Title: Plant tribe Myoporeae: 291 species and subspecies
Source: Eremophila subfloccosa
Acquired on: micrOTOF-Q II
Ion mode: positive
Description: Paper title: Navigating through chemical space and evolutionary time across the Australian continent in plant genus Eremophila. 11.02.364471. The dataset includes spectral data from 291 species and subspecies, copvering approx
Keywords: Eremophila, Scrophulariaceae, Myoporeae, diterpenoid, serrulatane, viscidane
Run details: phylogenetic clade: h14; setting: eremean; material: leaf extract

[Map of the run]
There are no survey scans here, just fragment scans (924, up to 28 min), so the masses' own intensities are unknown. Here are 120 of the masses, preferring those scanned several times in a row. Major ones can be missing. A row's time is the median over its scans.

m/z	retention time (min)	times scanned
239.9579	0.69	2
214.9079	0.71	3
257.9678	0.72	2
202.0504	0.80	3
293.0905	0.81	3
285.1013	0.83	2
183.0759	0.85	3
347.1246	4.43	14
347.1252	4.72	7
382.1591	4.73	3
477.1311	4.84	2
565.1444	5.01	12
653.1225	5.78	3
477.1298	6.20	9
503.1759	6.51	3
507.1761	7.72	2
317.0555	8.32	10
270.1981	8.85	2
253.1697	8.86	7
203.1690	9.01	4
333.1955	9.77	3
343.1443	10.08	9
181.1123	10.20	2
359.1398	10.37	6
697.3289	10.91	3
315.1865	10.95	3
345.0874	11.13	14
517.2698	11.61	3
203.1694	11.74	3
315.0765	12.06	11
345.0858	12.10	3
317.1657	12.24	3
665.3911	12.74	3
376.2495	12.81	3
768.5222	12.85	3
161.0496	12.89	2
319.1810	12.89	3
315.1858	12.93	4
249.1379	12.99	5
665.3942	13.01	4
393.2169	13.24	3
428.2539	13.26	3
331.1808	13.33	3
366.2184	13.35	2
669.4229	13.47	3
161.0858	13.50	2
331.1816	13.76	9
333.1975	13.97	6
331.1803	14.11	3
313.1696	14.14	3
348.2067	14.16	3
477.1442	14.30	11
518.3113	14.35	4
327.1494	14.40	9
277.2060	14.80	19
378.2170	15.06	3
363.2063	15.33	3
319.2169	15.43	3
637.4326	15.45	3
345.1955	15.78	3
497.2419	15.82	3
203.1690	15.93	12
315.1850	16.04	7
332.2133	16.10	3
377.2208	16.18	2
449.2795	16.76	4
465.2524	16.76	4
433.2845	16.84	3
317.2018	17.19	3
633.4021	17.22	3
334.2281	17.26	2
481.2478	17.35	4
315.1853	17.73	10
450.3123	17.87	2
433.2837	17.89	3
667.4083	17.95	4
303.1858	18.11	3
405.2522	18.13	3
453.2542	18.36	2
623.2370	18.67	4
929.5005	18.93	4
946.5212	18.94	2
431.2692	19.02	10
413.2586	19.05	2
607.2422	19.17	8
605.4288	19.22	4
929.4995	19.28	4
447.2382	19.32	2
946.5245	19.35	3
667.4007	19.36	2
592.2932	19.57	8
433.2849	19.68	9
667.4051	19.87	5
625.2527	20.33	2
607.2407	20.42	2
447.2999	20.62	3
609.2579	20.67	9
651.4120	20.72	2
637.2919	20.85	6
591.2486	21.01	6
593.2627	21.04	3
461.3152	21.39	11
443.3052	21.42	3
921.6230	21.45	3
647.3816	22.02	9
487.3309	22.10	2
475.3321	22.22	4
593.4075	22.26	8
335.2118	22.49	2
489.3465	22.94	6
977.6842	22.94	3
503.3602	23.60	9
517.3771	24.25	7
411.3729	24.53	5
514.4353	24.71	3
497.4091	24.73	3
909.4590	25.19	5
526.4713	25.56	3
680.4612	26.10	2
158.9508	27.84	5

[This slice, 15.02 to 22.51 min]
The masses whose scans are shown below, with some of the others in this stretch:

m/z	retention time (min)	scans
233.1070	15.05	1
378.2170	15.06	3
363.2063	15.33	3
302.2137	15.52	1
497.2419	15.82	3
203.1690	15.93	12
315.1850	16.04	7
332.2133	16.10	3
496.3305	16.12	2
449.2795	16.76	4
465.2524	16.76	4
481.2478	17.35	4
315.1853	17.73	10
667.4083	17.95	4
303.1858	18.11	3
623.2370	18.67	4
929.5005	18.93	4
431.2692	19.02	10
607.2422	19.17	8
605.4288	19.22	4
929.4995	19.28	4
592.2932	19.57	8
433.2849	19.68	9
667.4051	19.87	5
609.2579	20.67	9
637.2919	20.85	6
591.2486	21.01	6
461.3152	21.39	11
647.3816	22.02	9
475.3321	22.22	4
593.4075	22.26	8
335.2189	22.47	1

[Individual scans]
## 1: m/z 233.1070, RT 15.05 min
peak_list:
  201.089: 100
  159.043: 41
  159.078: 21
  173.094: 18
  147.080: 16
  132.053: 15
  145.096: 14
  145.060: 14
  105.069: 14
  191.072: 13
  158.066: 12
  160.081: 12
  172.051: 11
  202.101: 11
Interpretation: Reads as calcium adduct ion (CaC9H21O4+). Confidence 0.60.

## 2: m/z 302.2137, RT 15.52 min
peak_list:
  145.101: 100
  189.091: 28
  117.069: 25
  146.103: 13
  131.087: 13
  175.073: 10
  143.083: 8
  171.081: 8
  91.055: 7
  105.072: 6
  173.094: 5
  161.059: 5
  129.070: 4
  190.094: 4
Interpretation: Best ion formula, uncertain: C19H28NO2+. Confidence 0.54.
Assigned peaks:
m/z 91.055 C7H7+
m/z 117.069 C9H9+
m/z 129.070 C10H9+
m/z 131.087 C10H11+
m/z 145.101 C11H13+
m/z 161.059 C10H9O2+
m/z 171.081 C12H11O+
m/z 173.094 C12H13O+
m/z 189.091 C12H13O2+

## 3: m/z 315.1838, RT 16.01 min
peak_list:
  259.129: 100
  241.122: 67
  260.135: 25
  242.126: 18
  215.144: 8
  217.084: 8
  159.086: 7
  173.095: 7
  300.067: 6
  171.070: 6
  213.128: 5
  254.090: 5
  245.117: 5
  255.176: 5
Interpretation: Reads as calcium adduct ion (CaC13H32O4Na+). Confidence 0.67.

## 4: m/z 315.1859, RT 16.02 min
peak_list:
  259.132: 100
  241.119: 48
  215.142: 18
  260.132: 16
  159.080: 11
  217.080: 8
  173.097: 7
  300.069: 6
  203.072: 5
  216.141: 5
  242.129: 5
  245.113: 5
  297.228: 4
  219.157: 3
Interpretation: Reads as calcium adduct ion (CaC16H30NONa+). Confidence 0.52.

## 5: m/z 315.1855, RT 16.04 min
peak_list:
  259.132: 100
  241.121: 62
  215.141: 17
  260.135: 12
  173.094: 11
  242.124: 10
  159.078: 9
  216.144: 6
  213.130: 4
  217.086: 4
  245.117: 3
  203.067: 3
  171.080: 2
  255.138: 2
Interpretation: Reads as calcium adduct ion (CaC16H30NONa+). Confidence 0.52.

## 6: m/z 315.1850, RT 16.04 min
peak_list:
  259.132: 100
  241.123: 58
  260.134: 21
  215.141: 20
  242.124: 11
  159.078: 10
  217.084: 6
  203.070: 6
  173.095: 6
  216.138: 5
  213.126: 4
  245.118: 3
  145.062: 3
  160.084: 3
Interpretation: Reads as calcium adduct ion (CaC16H30NONa+). Confidence 0.52.

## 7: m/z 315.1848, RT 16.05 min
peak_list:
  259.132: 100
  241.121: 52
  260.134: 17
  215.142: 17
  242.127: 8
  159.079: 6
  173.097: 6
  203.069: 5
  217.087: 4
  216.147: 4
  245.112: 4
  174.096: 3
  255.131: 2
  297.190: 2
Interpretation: Reads as calcium adduct ion (CaC16H30NONa+). Confidence 0.52.

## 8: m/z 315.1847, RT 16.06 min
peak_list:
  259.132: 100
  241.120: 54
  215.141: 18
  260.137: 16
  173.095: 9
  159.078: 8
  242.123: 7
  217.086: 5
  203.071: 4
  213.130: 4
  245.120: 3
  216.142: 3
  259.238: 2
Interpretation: Reads as calcium adduct ion (CaC16H30NONa+). Confidence 0.52.

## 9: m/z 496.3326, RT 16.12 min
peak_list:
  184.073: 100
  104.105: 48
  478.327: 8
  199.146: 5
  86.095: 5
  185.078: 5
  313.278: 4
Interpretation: Composition C24H51NO7P+; not identified further. Confidence 0.99. Likely class: Glycerophospholipids.
Assigned peaks:
m/z 86.095 C5H12N+
m/z 104.105 C5H14NO+
m/z 184.073 C5H15NO4P+
m/z 199.146 C15H19+
m/z 478.327 C24H49NO6P+ (H2O lost)

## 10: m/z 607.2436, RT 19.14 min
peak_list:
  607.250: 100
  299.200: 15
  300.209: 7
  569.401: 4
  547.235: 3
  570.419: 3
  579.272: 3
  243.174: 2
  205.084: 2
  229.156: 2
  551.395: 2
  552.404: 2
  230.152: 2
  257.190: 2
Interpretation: Best ion formula, uncertain: C32H40NaO10+. A better scan would help confirm this. Confidence 0.73.
Assigned peaks:
m/z 257.190 C18H25O+
m/z 607.250 C32H40NaO10+ precursor

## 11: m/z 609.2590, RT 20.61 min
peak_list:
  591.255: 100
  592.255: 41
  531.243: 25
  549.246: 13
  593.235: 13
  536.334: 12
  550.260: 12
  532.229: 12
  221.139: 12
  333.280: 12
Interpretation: Best ion formula, uncertain: C32H42NaO10+. A better scan would help confirm this. Confidence 0.71.
Assigned peaks:
m/z 221.139 C10H21O5+
m/z 531.243 C32H35O7+
m/z 549.246 C30H38NaO8+ (C2H4O2 lost)
m/z 591.255 C32H40NaO9+ (H2O lost)
m/z 593.235 C31H38NaO10+ (CH4 lost)

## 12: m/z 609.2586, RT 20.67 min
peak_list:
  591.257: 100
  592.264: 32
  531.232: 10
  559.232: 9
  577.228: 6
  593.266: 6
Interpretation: Best ion formula, uncertain: C32H42NaO10+. A better scan would help confirm this. Confidence 0.65.
Assigned peaks:
m/z 591.257 C32H40NaO9+ (H2O lost)

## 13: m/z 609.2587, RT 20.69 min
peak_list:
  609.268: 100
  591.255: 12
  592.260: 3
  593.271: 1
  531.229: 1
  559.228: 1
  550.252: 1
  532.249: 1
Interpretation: Best ion formula, uncertain: C32H42NaO10+. A better scan would help confirm this. Confidence 0.57.
Assigned peaks:
m/z 531.229 C30H36NaO7+ (C2H6O3 lost)
m/z 591.255 C32H40NaO9+ (H2O lost)
m/z 609.268 C32H42NaO10+ precursor

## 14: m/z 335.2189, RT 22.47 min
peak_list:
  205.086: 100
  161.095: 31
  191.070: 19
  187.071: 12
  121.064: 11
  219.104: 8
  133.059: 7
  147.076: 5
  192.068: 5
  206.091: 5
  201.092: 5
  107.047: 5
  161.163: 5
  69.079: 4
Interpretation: Tentatively CC(CO)CCCC(C)C1CCC(C)c2c(O)cc(C(=O)O)cc21 or a related isomer (C20H30O4, [M+H]+). Confidence 0.56.
Assigned peaks:
m/z 107.047 C7H7O+
m/z 121.064 C8H9O+
m/z 161.095 C11H13O+
m/z 191.070 C11H11O3+
m/z 205.086 C12H13O3+
m/z 219.104 C13H15O3+

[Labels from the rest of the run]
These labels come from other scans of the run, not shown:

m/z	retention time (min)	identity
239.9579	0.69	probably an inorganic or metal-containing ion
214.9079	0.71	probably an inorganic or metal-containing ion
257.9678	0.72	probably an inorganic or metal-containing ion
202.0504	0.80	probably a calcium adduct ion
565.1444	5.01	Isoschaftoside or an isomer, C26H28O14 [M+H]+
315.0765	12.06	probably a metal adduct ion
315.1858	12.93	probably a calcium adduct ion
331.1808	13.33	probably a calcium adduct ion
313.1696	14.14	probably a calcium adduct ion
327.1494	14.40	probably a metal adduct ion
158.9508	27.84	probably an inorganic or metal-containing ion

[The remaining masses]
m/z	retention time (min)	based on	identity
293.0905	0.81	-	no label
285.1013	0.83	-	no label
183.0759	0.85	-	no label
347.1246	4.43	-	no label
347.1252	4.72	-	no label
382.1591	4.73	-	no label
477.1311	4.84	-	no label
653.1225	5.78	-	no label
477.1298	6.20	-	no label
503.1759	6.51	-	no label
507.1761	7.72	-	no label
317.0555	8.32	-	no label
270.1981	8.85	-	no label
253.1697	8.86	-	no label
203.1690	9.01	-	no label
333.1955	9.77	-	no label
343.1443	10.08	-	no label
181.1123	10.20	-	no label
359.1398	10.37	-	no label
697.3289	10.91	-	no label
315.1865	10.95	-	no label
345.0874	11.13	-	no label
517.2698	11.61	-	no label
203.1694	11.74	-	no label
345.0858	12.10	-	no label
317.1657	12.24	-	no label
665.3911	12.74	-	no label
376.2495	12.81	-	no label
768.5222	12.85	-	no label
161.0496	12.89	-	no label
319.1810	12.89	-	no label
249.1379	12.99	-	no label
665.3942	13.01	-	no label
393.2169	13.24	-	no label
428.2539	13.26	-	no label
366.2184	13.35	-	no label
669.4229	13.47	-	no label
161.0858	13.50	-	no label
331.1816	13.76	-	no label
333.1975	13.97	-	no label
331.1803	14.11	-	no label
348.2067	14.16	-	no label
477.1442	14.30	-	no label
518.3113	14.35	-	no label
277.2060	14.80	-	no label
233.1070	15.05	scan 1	probably a calcium adduct ion
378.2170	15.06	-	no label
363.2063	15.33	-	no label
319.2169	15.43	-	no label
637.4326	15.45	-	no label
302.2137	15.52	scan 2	tentatively C19H28NO2+
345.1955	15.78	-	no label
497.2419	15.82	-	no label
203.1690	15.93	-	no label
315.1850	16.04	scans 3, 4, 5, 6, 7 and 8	probably a calcium adduct ion
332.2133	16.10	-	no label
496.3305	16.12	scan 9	C24H51NO7P+
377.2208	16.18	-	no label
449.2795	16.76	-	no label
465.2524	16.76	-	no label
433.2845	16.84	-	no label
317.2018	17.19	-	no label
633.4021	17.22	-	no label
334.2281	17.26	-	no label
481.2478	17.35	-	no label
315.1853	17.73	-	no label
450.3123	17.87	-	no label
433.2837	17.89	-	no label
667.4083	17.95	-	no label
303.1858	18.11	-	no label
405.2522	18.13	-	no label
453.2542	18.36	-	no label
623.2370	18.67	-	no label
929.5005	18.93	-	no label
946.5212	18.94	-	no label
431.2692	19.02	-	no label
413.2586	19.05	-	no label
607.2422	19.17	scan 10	tentatively C32H40NaO10+
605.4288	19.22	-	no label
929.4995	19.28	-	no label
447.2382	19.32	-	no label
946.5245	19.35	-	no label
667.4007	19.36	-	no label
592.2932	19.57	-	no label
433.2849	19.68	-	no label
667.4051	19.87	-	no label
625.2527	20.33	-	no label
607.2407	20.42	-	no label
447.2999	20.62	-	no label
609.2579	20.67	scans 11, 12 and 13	tentatively C32H42NaO10+
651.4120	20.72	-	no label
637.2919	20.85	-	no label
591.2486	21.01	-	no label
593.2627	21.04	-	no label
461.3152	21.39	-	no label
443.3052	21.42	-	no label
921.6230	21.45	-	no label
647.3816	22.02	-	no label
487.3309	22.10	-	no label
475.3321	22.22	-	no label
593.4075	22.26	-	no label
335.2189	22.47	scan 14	tentatively CC(CO)CCCC(C)C1CCC(C)c2c(O)cc(C(=O)O)cc21 or an isomer, C20H30O4 [M+H]+
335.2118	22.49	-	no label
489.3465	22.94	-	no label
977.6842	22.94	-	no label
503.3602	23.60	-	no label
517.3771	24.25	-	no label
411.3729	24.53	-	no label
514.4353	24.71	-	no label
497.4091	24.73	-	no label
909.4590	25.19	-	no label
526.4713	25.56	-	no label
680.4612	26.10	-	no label